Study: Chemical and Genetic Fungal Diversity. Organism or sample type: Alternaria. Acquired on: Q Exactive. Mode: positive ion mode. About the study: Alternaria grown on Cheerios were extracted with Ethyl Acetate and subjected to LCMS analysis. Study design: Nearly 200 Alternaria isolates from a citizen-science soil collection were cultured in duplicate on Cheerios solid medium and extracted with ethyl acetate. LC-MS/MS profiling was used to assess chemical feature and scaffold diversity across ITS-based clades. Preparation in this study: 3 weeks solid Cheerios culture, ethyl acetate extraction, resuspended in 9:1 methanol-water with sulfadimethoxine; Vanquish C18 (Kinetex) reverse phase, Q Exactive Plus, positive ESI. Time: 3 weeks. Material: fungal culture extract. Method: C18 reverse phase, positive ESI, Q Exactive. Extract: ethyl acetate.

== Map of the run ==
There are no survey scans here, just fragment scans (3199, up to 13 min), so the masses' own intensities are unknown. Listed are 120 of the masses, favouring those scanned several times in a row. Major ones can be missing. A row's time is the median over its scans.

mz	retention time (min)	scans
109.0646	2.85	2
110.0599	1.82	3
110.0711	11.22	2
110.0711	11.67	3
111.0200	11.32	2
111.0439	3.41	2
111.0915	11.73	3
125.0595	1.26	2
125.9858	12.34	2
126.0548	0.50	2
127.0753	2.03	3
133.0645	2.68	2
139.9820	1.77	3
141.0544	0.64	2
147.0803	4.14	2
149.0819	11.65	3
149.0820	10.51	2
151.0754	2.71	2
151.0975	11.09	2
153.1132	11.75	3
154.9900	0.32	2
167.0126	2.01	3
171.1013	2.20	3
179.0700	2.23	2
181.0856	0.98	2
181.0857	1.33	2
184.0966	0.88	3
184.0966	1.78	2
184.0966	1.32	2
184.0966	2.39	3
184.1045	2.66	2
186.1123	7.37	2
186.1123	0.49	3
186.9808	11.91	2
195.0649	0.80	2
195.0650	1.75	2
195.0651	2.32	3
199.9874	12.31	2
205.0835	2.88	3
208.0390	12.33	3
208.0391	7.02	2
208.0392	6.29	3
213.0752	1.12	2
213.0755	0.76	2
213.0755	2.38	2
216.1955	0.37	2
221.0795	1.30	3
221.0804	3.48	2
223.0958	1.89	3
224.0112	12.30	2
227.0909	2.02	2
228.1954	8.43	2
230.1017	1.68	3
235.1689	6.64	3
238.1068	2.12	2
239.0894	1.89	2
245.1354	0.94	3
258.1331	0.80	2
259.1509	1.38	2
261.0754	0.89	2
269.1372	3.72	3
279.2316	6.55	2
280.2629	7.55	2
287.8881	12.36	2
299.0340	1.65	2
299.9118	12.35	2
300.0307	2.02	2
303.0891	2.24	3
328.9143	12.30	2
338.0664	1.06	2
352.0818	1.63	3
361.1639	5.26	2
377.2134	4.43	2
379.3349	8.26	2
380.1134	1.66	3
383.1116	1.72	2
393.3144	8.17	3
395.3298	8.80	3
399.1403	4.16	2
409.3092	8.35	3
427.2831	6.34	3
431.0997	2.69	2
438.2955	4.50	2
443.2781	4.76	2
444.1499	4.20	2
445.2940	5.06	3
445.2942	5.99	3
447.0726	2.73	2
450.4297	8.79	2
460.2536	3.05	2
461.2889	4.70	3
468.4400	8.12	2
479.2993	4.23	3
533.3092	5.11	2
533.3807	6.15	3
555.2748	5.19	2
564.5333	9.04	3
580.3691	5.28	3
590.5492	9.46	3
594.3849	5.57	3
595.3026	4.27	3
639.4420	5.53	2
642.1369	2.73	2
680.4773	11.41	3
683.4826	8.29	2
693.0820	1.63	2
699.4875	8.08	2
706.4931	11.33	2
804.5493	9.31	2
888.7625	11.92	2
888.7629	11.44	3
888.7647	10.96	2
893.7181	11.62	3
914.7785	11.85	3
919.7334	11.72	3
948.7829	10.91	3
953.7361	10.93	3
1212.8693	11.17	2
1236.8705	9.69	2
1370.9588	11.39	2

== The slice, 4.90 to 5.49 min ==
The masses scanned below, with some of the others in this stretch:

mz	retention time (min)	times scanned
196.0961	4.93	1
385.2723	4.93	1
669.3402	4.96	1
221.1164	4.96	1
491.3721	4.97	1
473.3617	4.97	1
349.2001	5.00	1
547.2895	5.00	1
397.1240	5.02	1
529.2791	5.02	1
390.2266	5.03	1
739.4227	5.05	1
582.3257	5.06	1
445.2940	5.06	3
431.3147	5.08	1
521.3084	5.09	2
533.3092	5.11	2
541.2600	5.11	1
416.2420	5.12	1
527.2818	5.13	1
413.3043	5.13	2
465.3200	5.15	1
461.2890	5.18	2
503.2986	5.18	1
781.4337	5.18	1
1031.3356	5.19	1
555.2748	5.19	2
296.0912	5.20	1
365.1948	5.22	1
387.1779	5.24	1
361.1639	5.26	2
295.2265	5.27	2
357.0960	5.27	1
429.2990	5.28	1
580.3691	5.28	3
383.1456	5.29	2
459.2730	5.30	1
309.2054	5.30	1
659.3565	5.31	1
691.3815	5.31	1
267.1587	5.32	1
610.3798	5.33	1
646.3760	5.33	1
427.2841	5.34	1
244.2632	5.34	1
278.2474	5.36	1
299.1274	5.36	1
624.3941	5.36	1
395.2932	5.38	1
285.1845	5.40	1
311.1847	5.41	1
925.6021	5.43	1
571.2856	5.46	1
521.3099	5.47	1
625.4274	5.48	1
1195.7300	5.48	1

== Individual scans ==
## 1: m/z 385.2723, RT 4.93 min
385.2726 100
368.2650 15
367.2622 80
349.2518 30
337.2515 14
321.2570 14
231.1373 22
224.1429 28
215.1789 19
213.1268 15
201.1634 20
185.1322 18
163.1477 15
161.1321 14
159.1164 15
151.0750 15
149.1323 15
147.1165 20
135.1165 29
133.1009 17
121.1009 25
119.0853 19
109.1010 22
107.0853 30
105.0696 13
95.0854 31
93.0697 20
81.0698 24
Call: Ion formula C25H37O3+; adduct and structure open. Confidence 1.00.
Peak assignments:
  385.2726: C25H37O3+ (precursor)
  367.2622: C25H35O2+ (loss of H2O)
  349.2518: C25H33O+ (loss of 2 H2O)
  337.2515: C24H33O+ (loss of CH4O2)
  321.2570: C24H33+ (loss of CH2O2 + H2O)
  231.1373: C15H19O2+ (loss of C10H18O)
  215.1789: C16H23+ (loss of C9H14O3)
  213.1268: C15H17O+ (loss of C10H20O2)
  201.1634: C15H21+ (loss of C10H16O3)
  185.1322: C14H17+
  163.1477: C12H19+
  161.1321: C12H17+
  159.1164: C12H15+
  151.0750: C9H11O2+
  149.1323: C11H17+
  147.1165: C11H15+
  135.1165: C10H15+
  133.1009: C10H13+
  121.1009: C9H13+
  119.0853: C9H11+
  109.1010: C8H13+
  107.0853: C8H11+
  105.0696: C8H9+
  95.0854: C7H11+
  93.0697: C7H9+
  81.0698: C6H9+

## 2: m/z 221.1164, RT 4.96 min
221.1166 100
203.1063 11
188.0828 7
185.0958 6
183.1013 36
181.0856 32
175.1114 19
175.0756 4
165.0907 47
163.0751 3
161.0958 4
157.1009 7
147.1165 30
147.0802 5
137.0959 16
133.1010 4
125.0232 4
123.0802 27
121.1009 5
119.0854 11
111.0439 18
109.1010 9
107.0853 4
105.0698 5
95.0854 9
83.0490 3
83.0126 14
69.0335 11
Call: Ion formula C13H17O3+; adduct and structure open. Confidence 1.00.
Peak assignments:
  221.1166: C13H17O3+ (precursor)
  203.1063: C13H15O2+ (loss of H2O)
  188.0828: C12H12O2+•
  185.0958: C13H13O+ (loss of 2 H2O)
  183.1013: C10H15O3+ (loss of C3H2)
  181.0856: C10H13O3+ (loss of C3H4)
  175.1114: C12H15O+ (loss of CH2O2)
  175.0756: C11H11O2+ (loss of C2H6O)
  165.0907: C10H13O2+ (loss of C3H4O)
  163.0751: C10H11O2+ (loss of C3H6O)
  161.0958: C11H13O+ (loss of C2H4O2)
  157.1009: C12H13+ (loss of CH2O2 + H2O)
  147.1165: C11H15+ (loss of C2H2O3)
  147.0802: C10H11O+ (loss of C3H6O2)
  137.0959: C9H13O+ (loss of C4H4O2)
  133.1010: C10H13+ (loss of C3H4O3)
  125.0232: C6H5O3+ (loss of C7H12)
  123.0802: C8H11O+ (loss of C5H6O2)
  121.1009: C9H13+ (loss of C4H4O3)
  119.0854: C9H11+ (loss of C4H6O3)
  111.0439: C6H7O2+ (loss of C7H10O)
  109.1010: C8H13+ (loss of C5H4O3)
  107.0853: C8H11+ (loss of C5H6O3)
  105.0698: C8H9+ (loss of C5H8O3)
  95.0854: C7H11+ (loss of C6H6O3)
  83.0490: C5H7O+ (loss of C8H10O2)
  83.0126: C4H3O2+ (loss of C9H14O)
  69.0335: C4H5O+ (loss of C9H12O2)

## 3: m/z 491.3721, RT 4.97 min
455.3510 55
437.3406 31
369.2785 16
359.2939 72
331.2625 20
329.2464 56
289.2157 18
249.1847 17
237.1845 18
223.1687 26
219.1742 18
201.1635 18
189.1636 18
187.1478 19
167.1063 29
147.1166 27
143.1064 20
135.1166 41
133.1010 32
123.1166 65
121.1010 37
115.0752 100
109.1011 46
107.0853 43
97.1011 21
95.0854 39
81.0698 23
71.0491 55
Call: Ion formula C30H51O5+; adduct and structure open. Confidence 1.00.
Peak assignments:
  455.3510: C30H47O3+ (loss of 2 H2O)
  437.3406: C30H45O2+ (loss of 3 H2O)
  359.2939: C24H39O2+ (loss of C6H12O3)
  331.2625: C22H35O2+ (loss of C8H16O3)
  329.2464: C22H33O2+ (loss of C8H18O3)
  289.2157: C19H29O2+
  249.1847: C16H25O2+
  237.1845: C15H25O2+
  223.1687: C14H23O2+
  219.1742: C15H23O+
  201.1635: C15H21+
  189.1636: C14H21+
  187.1478: C14H19+
  167.1063: C10H15O2+
  147.1166: C11H15+
  143.1064: C8H15O2+
  135.1166: C10H15+
  133.1010: C10H13+
  123.1166: C9H15+
  121.1010: C9H13+
  115.0752: C6H11O2+
  109.1011: C8H13+
  107.0853: C8H11+
  97.1011: C7H13+
  95.0854: C7H11+
  81.0698: C6H9+
  71.0491: C4H7O+

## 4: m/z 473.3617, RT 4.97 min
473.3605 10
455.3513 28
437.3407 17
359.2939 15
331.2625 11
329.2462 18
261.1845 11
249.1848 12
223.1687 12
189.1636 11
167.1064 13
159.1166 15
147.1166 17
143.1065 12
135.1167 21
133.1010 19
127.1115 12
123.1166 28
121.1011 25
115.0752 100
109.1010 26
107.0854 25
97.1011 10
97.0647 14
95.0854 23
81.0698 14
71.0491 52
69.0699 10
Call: Ion formula C30H49O4+; adduct and structure open. Confidence 1.00.
Peak assignments:
  473.3605: C30H49O4+ (precursor)
  455.3513: C30H47O3+ (loss of H2O)
  437.3407: C30H45O2+ (loss of 2 H2O)
  359.2939: C24H39O2+ (loss of C6H10O2)
  331.2625: C22H35O2+ (loss of C8H14O2)
  329.2462: C22H33O2+ (loss of C8H16O2)
  261.1845: C17H25O2+
  249.1848: C16H25O2+
  223.1687: C14H23O2+
  189.1636: C14H21+
  167.1064: C10H15O2+
  159.1166: C12H15+
  147.1166: C11H15+
  143.1065: C8H15O2+
  135.1167: C10H15+
  133.1010: C10H13+
  127.1115: C8H15O+
  123.1166: C9H15+
  121.1011: C9H13+
  115.0752: C6H11O2+
  109.1010: C8H13+
  107.0854: C8H11+
  97.1011: C7H13+
  97.0647: C6H9O+
  95.0854: C7H11+
  81.0698: C6H9+
  71.0491: C4H7O+
  69.0699: C5H9+

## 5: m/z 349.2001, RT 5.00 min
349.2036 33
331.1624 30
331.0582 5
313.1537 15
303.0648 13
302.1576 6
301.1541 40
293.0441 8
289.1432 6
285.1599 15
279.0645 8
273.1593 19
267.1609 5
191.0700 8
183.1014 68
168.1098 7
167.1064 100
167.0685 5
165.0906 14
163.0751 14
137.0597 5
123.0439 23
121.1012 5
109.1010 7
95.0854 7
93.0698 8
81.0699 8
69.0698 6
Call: Ion formula C20H29O5+; adduct and structure open. Confidence 0.97.
Peak assignments:
  349.2036: C20H29O5+ (precursor)
  289.1432: C17H21O4+ (loss of C3H8O)
  191.0700: C11H11O3+ (loss of C9H18O2)
  183.1014: C10H15O3+ (loss of C10H14O2)
  167.1064: C10H15O2+ (loss of C10H14O3)
  165.0906: C10H13O2+ (loss of C10H16O3)
  163.0751: C10H11O2+ (loss of C10H18O3)
  137.0597: C8H9O2+
  123.0439: C7H7O2+
  121.1012: C9H13+
  109.1010: C8H13+
  95.0854: C7H11+
  93.0698: C7H9+
  81.0699: C6H9+
  69.0698: C5H9+

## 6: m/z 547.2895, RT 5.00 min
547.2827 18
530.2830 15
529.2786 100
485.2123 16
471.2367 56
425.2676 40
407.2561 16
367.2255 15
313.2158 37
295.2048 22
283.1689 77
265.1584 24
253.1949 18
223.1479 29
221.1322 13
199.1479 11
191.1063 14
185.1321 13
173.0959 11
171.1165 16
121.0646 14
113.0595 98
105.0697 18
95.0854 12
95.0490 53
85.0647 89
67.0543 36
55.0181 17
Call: Ion formula C30H43O9+; adduct and structure open. Confidence 0.93.
Peak assignments:
  529.2786: C30H41O8+ (loss of H2O)
  471.2367: C27H35O7+ (loss of C3H8O2)
  425.2676: C27H37O4+ (loss of C3H6O5)
  407.2561: C27H35O3+ (loss of C3H8O6)
  367.2255: C24H31O3+ (loss of C6H12O6)
  313.2158: C21H29O2+
  295.2048: C21H27O+
  283.1689: C19H23O2+
  265.1584: C19H21O+
  253.1949: C19H25+
  223.1479: C17H19+
  221.1322: C17H17+
  199.1479: C15H19+
  191.1063: C12H15O2+
  185.1321: C14H17+
  173.0959: C12H13O+
  171.1165: C13H15+
  121.0646: C8H9O+
  113.0595: C6H9O2+
  105.0697: C8H9+
  95.0854: C7H11+
  95.0490: C6H7O+
  85.0647: C5H9O+
  67.0543: C5H7+
  55.0181: C3H3O+

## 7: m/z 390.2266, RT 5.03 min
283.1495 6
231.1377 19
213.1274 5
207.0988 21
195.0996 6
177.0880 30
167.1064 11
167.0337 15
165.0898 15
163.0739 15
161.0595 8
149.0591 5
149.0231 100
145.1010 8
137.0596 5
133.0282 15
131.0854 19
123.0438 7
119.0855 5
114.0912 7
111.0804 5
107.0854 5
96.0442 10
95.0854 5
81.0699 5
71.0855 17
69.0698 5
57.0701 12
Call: Ion formula C22H32NO5+; adduct and structure open. A better scan would help confirm this. Confidence 0.95.
Peak assignments:
  231.1377: C15H19O2+ (loss of C7H13NO3)
  213.1274: C15H17O+ (loss of C7H15NO4)
  167.1064: C10H15O2+
  167.0337: C8H7O4+
  165.0898: C10H13O2+
  161.0595: C10H9O2+
  149.0591: C9H9O2+
  149.0231: C8H5O3+
  145.1010: C11H13+
  137.0596: C8H9O2+
  133.0282: C8H5O2+
  131.0854: C10H11+
  123.0438: C7H7O2+
  119.0855: C9H11+
  114.0912: C6H12NO+
  111.0804: C7H11O+
  107.0854: C8H11+
  96.0442: C5H6NO+
  95.0854: C7H11+
  81.0699: C6H9+
  71.0855: C5H11+
  69.0698: C5H9+
  57.0701: C4H9+

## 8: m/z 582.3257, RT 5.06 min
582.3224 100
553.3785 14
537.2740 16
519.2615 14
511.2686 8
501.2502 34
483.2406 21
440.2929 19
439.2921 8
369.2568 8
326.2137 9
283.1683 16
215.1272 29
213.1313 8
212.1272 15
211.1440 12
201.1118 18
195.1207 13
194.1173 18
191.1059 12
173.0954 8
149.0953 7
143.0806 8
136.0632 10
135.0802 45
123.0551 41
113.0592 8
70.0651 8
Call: Fragments with one fitting formula: 135.0802 C9H11O+, 123.0551 C6H7N2O+, 113.0592 C6H9O2+, 70.0651 C4H8N+. Possible markers: 70.0651 (proline immonium). No confident formula. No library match.

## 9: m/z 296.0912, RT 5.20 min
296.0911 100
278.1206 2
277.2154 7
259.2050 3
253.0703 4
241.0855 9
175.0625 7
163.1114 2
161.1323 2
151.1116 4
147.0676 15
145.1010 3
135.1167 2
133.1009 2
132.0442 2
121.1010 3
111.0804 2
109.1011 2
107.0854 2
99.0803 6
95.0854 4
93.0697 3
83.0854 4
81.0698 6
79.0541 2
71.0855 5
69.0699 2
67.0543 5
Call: Formula candidates: C17H14NO4+ 0.76. Top candidate: [M+H]+ of C17H13NO4. If C17H14NO4+: assigned ions: 241.0855 C15H13O3+, 132.0442 C8H6NO+, 93.0697 C7H9+, 79.0541 C6H7+, 67.0543 C5H7+. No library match.

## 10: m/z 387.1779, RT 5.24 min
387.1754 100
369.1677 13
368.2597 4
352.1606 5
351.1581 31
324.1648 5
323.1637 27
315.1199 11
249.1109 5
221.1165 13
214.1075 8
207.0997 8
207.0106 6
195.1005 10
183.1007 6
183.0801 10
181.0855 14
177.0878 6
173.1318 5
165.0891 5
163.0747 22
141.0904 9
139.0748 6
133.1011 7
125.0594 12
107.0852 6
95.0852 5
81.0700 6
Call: Neutral losses: H2O to 369.1677, 2 H2O to 351.1581. Fragments with one fitting formula: 173.1318 C13H17+, 141.0904 C8H13O2+, 133.1011 C10H13+, 125.0594 C7H9O2+, 107.0852 C8H11+, 95.0852 C7H11+, 81.0700 C6H9+. No confident formula. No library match.

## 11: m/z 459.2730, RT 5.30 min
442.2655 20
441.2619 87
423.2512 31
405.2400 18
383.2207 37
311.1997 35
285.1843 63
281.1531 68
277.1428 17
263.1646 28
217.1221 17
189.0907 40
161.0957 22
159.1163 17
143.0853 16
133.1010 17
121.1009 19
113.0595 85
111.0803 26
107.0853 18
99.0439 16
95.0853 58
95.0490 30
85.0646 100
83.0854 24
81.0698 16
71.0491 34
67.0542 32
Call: Ion formula C27H39O6+; adduct and structure open. Confidence 0.98.
Peak assignments:
  441.2619: C27H37O5+ (loss of H2O)
  423.2512: C27H35O4+ (loss of 2 H2O)
  383.2207: C24H31O4+ (loss of C3H8O2)
  311.1997: C21H27O2+ (loss of C6H12O4)
  285.1843: C19H25O2+ (loss of C8H14O4)
  281.1531: C19H21O2+ (loss of C8H18O4)
  277.1428: C16H21O4+ (loss of C11H18O2)
  263.1646: C16H23O3+ (loss of C11H16O3)
  217.1221: C14H17O2+
  189.0907: C12H13O2+
  161.0957: C11H13O+
  159.1163: C12H15+
  143.0853: C11H11+
  133.1010: C10H13+
  121.1009: C9H13+
  113.0595: C6H9O2+
  111.0803: C7H11O+
  107.0853: C8H11+
  99.0439: C5H7O2+
  95.0853: C7H11+
  95.0490: C6H7O+
  85.0646: C5H9O+
  83.0854: C6H11+
  81.0698: C6H9+
  71.0491: C4H7O+
  67.0542: C5H7+

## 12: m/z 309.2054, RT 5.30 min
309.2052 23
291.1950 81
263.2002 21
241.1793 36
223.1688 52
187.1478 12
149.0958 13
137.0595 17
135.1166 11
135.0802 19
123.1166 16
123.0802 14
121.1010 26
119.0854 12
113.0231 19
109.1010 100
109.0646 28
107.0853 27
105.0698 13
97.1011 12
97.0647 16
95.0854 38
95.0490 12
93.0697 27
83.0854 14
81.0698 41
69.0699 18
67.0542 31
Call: Ion formula C18H29O4+; adduct and structure open. Confidence 1.00.
Peak assignments:
  309.2052: C18H29O4+ (precursor)
  291.1950: C18H27O3+ (loss of H2O)
  263.2002: C17H27O2+ (loss of CH2O2)
  241.1793: C14H25O3+ (loss of C4H4O)
  223.1688: C14H23O2+ (loss of C4H6O2)
  187.1478: C14H19+ (loss of C4H10O4)
  149.0958: C10H13O+ (loss of C8H16O3)
  137.0595: C8H9O2+ (loss of C10H20O2)
  135.1166: C10H15+ (loss of C8H14O4)
  135.0802: C9H11O+ (loss of C9H18O3)
  123.1166: C9H15+ (loss of C9H14O4)
  123.0802: C8H11O+ (loss of C10H18O3)
  121.1010: C9H13+ (loss of C9H16O4)
  119.0854: C9H11+ (loss of C9H18O4)
  113.0231: C5H5O3+ (loss of C13H24O)
  109.1010: C8H13+
  109.0646: C7H9O+
  107.0853: C8H11+
  105.0698: C8H9+
  97.1011: C7H13+
  97.0647: C6H9O+
  95.0854: C7H11+
  95.0490: C6H7O+
  93.0697: C7H9+
  83.0854: C6H11+
  81.0698: C6H9+
  69.0699: C5H9+
  67.0542: C5H7+

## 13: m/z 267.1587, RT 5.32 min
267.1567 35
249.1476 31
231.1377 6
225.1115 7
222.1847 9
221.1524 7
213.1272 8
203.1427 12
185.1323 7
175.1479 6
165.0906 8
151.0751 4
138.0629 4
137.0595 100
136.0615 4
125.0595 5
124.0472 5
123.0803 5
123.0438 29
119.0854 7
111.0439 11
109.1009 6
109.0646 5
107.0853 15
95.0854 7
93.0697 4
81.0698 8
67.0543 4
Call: Ion formula C15H23O4+; adduct and structure open. Confidence 1.00.
Peak assignments:
  267.1567: C15H23O4+ (precursor)
  249.1476: C15H21O3+ (loss of H2O)
  231.1377: C15H19O2+ (loss of 2 H2O)
  225.1115: C12H17O4+ (loss of C3H6)
  221.1524: C14H21O2+ (loss of CH2O2)
  213.1272: C15H17O+ (loss of 3 H2O)
  203.1427: C14H19O+ (loss of CH2O2 + H2O)
  185.1323: C14H17+
  175.1479: C13H19+ (loss of C2H4O4)
  165.0906: C10H13O2+ (loss of C5H10O2)
  151.0751: C9H11O2+ (loss of C6H12O2)
  137.0595: C8H9O2+ (loss of C7H14O2)
  125.0595: C7H9O2+ (loss of C8H14O2)
  123.0803: C8H11O+ (loss of C7H12O3)
  123.0438: C7H7O2+ (loss of C8H16O2)
  119.0854: C9H11+ (loss of C6H12O4)
  111.0439: C6H7O2+ (loss of C9H16O2)
  109.1009: C8H13+ (loss of C7H10O4)
  109.0646: C7H9O+ (loss of C8H14O3)
  107.0853: C8H11+ (loss of C7H12O4)
  95.0854: C7H11+ (loss of C8H12O4)
  93.0697: C7H9+ (loss of C8H14O4)
  81.0698: C6H9+ (loss of C9H14O4)
  67.0543: C5H7+

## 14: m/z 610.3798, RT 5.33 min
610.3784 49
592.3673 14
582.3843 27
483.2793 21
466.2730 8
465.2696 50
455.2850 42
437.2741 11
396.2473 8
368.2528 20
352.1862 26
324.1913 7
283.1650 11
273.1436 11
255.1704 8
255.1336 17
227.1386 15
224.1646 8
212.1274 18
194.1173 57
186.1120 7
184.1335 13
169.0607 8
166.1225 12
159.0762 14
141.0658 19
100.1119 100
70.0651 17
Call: Likely formula C30H51N5O8 ([M+H]+, ion C30H52N5O8+). Confidence 0.95. Class: Peptidomimetics.
Peak assignments:
  610.3784: C30H52N5O8+ (precursor)
  592.3673: C30H50N5O7+ (loss of H2O)
  582.3843: C29H52N5O7+ (loss of CO)
  483.2793: C23H39N4O7+ (loss of C7H13NO)
  465.2696: C23H37N4O6+ (loss of C7H15NO2)
  455.2850: C22H39N4O6+ (loss of C8H13NO2)
  437.2741: C22H37N4O5+ (loss of C8H15NO3)
  396.2473: C20H34N3O5+
  368.2528: C19H34N3O4+
  352.1862: C17H26N3O5+
  324.1913: C16H26N3O4+
  283.1650: C14H23N2O4+
  273.1436: C12H21N2O5+
  255.1704: C13H23N2O3+
  255.1336: C12H19N2O4+
  227.1386: C11H19N2O3+
  224.1646: C13H22NO2+
  212.1274: C11H18NO3+
  194.1173: C11H16NO2+
  186.1120: C9H16NO3+
  184.1335: C10H18NO2+
  169.0607: C7H9N2O3+
  166.1225: C10H16NO+
  159.0762: C6H11N2O3+
  141.0658: C6H9N2O2+
  100.1119: C6H14N+
  70.0651: C4H8N+

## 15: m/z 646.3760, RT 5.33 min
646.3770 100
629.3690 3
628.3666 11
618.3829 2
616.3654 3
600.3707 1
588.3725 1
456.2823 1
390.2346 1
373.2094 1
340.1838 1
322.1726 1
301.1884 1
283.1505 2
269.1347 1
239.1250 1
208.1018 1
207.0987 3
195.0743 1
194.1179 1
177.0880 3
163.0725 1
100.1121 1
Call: Likely formula C31H53N5O8 ([M+Na]+, ion C31H53N5NaO8+). Confidence 0.98. Class: Peptidomimetics.
Peak assignments:
  646.3770: C31H53N5NaO8+ (precursor)
  628.3666: C31H51N5NaO7+ (loss of H2O)
  618.3829: C30H53N5NaO7+ (loss of CO)
  616.3654: C30H51N5NaO7+ (loss of CH2O)
  600.3707: C30H51N5NaO6+ (loss of CH2O2)
  373.2094: C19H30N2NaO4+
  340.1838: C14H27N3NaO5+
  301.1884: C16H26N2NaO2+
  239.1250: C11H20NaO4+
  207.0987: C10H16NaO3+
  195.0743: C7H12N2NaO3+
  194.1179: C11H16NO2+
  177.0880: C9H14NaO2+
  163.0725: C8H12NaO2+
  100.1121: C6H14N+

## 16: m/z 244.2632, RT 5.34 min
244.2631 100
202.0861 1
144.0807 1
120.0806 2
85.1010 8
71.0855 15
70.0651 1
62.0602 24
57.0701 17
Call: Ion formula C15H34NO+; adduct and structure open. Confidence 1.00.
Peak assignments:
  244.2631: C15H34NO+ (precursor)
  85.1010: C6H13+ (loss of C9H21NO)
  71.0855: C5H11+ (loss of C10H23NO)
  70.0651: C4H8N+
  62.0602: C2H8NO+ (loss of C13H26)
  57.0701: C4H9+ (loss of C11H25NO)

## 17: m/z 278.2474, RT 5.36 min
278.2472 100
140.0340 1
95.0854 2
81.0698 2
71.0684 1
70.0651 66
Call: Likely formula C18H31NO ([M+H]+, ion C18H32NO+). Confidence 0.74.
Peak assignments:
  278.2472: C18H32NO+ (precursor)
  70.0651: C4H8N+

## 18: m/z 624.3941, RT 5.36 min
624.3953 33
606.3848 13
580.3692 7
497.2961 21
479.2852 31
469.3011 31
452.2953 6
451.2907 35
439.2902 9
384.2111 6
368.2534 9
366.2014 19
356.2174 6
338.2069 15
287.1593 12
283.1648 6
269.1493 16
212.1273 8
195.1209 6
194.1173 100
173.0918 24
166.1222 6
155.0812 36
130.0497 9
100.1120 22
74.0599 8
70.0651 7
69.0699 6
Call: Elutes with scan 15, and the two masses fit one molecule, C31H53N5O8, as [M+Na]+ there and [M+H]+ here. So this ion is probably C31H54N5O8+.
Peak assignments:
  624.3953: C31H54N5O8+ (precursor)
  606.3848: C31H52N5O7+ (loss of H2O)
  580.3692: C29H50N5O7+ (loss of C2H4O)
  497.2961: C24H41N4O7+ (loss of C7H13NO)
  479.2852: C24H39N4O6+ (loss of C7H15NO2)
  469.3011: C23H41N4O6+ (loss of C8H13NO2)
  451.2907: C23H39N4O5+ (loss of C8H15NO3)
  439.2902: C22H39N4O5+ (loss of C9H15NO3)
  384.2111: C18H30N3O6+
  368.2534: C19H34N3O4+
  366.2014: C18H28N3O5+
  356.2174: C17H30N3O5+
  338.2069: C17H28N3O4+
  287.1593: C13H23N2O5+
  283.1648: C14H23N2O4+
  269.1493: C13H21N2O4+
  212.1273: C11H18NO3+
  194.1173: C11H16NO2+
  173.0918: C7H13N2O3+
  166.1222: C10H16NO+
  155.0812: C7H11N2O2+
  130.0497: C5H8NO3+
  100.1120: C6H14N+
  74.0599: C3H8NO+
  70.0651: C4H8N+
  69.0699: C5H9+

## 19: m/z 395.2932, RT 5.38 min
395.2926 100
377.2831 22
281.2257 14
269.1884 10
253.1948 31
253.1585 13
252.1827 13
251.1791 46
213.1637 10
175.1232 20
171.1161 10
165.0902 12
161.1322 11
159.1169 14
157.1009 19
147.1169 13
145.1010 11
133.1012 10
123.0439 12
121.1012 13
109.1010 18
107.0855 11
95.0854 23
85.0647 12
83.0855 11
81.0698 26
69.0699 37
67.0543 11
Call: Ion formula C27H39O2+; adduct and structure open. Confidence 1.00.
Peak assignments:
  395.2926: C27H39O2+ (precursor)
  377.2831: C27H37O+ (loss of H2O)
  281.2257: C21H29+ (loss of C6H10O2)
  253.1948: C19H25+ (loss of C8H14O2)
  253.1585: C18H21O+ (loss of C9H18O)
  251.1791: C19H23+ (loss of C8H16O2)
  213.1637: C16H21+ (loss of C11H18O2)
  171.1161: C13H15+
  165.0902: C10H13O2+
  161.1322: C12H17+
  159.1169: C12H15+
  157.1009: C12H13+
  147.1169: C11H15+
  145.1010: C11H13+
  133.1012: C10H13+
  123.0439: C7H7O2+
  121.1012: C9H13+
  109.1010: C8H13+
  107.0855: C8H11+
  95.0854: C7H11+
  85.0647: C5H9O+
  83.0855: C6H11+
  81.0698: C6H9+
  69.0699: C5H9+
  67.0543: C5H7+

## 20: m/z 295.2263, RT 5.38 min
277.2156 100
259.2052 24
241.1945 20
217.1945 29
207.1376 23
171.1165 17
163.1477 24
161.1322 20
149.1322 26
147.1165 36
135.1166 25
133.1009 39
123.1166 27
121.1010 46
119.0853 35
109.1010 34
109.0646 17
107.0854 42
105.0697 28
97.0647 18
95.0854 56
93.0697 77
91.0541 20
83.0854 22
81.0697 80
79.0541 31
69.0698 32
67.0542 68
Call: Ion formula C18H31O3+; adduct and structure open. Confidence 1.00.
Peak assignments:
  277.2156: C18H29O2+ (loss of H2O)
  259.2052: C18H27O+ (loss of 2 H2O)
  241.1945: C18H25+ (loss of 3 H2O)
  217.1945: C16H25+ (loss of C2H6O3)
  207.1376: C13H19O2+ (loss of C5H12O)
  163.1477: C12H19+ (loss of C6H12O3)
  161.1322: C12H17+ (loss of C6H14O3)
  149.1322: C11H17+ (loss of C7H14O3)
  147.1165: C11H15+ (loss of C7H16O3)
  135.1166: C10H15+ (loss of C8H16O3)
  133.1009: C10H13+ (loss of C8H18O3)
  123.1166: C9H15+ (loss of C9H16O3)
  121.1010: C9H13+ (loss of C9H18O3)
  119.0853: C9H11+ (loss of C9H20O3)
  109.1010: C8H13+ (loss of C10H18O3)
  109.0646: C7H9O+ (loss of C11H22O2)
  107.0854: C8H11+ (loss of C10H20O3)
  105.0697: C8H9+ (loss of C10H22O3)
  97.0647: C6H9O+ (loss of C12H22O2)
  95.0854: C7H11+
  93.0697: C7H9+
  91.0541: C7H7+
  83.0854: C6H11+
  81.0697: C6H9+
  79.0541: C6H7+
  69.0698: C5H9+
  67.0542: C5H7+

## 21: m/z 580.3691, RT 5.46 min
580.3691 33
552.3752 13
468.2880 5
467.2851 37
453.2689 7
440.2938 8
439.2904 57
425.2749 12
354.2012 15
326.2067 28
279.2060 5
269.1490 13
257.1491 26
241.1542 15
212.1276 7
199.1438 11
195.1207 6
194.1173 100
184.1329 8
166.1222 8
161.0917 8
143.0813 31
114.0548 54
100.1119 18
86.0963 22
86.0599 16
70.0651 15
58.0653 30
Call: Ion formula C29H50N5O7+; adduct and structure open. Confidence 1.00. Class: Peptidomimetics.
Peak assignments:
  580.3691: C29H50N5O7+ (precursor)
  552.3752: C28H50N5O6+ (loss of CO)
  467.2851: C23H39N4O6+ (loss of C6H11NO)
  453.2689: C22H37N4O6+ (loss of C7H13NO)
  439.2904: C22H39N4O5+ (loss of C7H11NO2)
  425.2749: C21H37N4O5+ (loss of C8H13NO2)
  354.2012: C17H28N3O5+
  326.2067: C16H28N3O4+
  279.2060: C16H27N2O2+
  269.1490: C13H21N2O4+
  257.1491: C12H21N2O4+
  241.1542: C12H21N2O3+
  212.1276: C11H18NO3+
  199.1438: C10H19N2O2+
  194.1173: C11H16NO2+
  184.1329: C10H18NO2+
  166.1222: C10H16NO+
  161.0917: C6H13N2O3+
  143.0813: C6H11N2O2+
  114.0548: C5H8NO2+
  100.1119: C6H14N+
  86.0963: C5H12N+
  86.0599: C4H8NO+
  70.0651: C4H8N+
  58.0653: C3H8N+

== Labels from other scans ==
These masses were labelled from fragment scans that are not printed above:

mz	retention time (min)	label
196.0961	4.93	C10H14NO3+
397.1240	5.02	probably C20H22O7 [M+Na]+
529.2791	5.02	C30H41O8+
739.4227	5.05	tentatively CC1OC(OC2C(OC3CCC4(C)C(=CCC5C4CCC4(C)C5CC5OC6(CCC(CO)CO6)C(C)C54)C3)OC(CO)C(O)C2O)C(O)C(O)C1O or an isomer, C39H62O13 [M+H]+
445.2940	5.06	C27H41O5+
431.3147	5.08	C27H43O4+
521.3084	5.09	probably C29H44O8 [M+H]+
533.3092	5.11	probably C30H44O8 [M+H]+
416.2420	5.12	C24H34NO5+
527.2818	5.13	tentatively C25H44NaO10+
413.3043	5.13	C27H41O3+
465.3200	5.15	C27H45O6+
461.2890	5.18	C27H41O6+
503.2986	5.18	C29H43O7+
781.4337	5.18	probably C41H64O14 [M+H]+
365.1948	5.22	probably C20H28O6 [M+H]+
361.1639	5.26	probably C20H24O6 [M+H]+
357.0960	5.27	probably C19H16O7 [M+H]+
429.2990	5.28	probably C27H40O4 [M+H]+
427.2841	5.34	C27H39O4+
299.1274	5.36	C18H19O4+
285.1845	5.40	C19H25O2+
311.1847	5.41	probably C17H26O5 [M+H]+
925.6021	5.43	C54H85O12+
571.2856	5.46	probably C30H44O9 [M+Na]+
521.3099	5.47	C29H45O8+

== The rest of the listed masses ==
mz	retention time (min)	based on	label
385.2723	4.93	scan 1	C25H37O3+
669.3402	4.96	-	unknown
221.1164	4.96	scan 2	C13H17O3+
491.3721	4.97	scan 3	C30H51O5+
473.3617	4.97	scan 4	C30H49O4+
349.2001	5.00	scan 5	C20H29O5+
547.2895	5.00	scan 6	C30H43O9+
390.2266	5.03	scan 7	probably C22H32NO5+
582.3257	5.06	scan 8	unknown
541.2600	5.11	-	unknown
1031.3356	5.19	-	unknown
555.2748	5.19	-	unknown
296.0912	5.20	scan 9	unknown
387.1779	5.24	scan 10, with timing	probably [M+Na]+ of the molecule that gives 365.1948 (C20H28O6)
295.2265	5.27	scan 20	C18H31O3+
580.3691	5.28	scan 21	C29H50N5O7+
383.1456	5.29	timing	probably [M+Na]+ of the molecule that gives 361.1639 (C20H24O6)
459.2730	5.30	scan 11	C27H39O6+
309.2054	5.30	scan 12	C18H29O4+
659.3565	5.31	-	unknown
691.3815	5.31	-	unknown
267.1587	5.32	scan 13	C15H23O4+
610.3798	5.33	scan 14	probably C30H51N5O8 [M+H]+
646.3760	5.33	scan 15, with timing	probably [M+Na]+ of the molecule that gives 624.3941 (C31H53N5O8)
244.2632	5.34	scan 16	C15H34NO+
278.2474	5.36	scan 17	probably C18H31NO [M+H]+
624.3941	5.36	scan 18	probably C31H53N5O8 [M+H]+
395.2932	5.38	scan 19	C27H39O2+
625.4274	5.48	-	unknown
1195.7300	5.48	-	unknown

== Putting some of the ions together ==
- At 5.22 min, 2 masses probably come from one molecule, C20H28O6: 365.1948 [M+H]+ and 387.1779 [M+Na]+.
- At 5.26 min, 2 masses probably come from one molecule, C20H24O6: 361.1639 [M+H]+ and 383.1456 [M+Na]+.
- At 5.36 min, 2 masses probably come from one molecule, C31H53N5O8: 624.3941 [M+H]+ and 646.3760 [M+Na]+.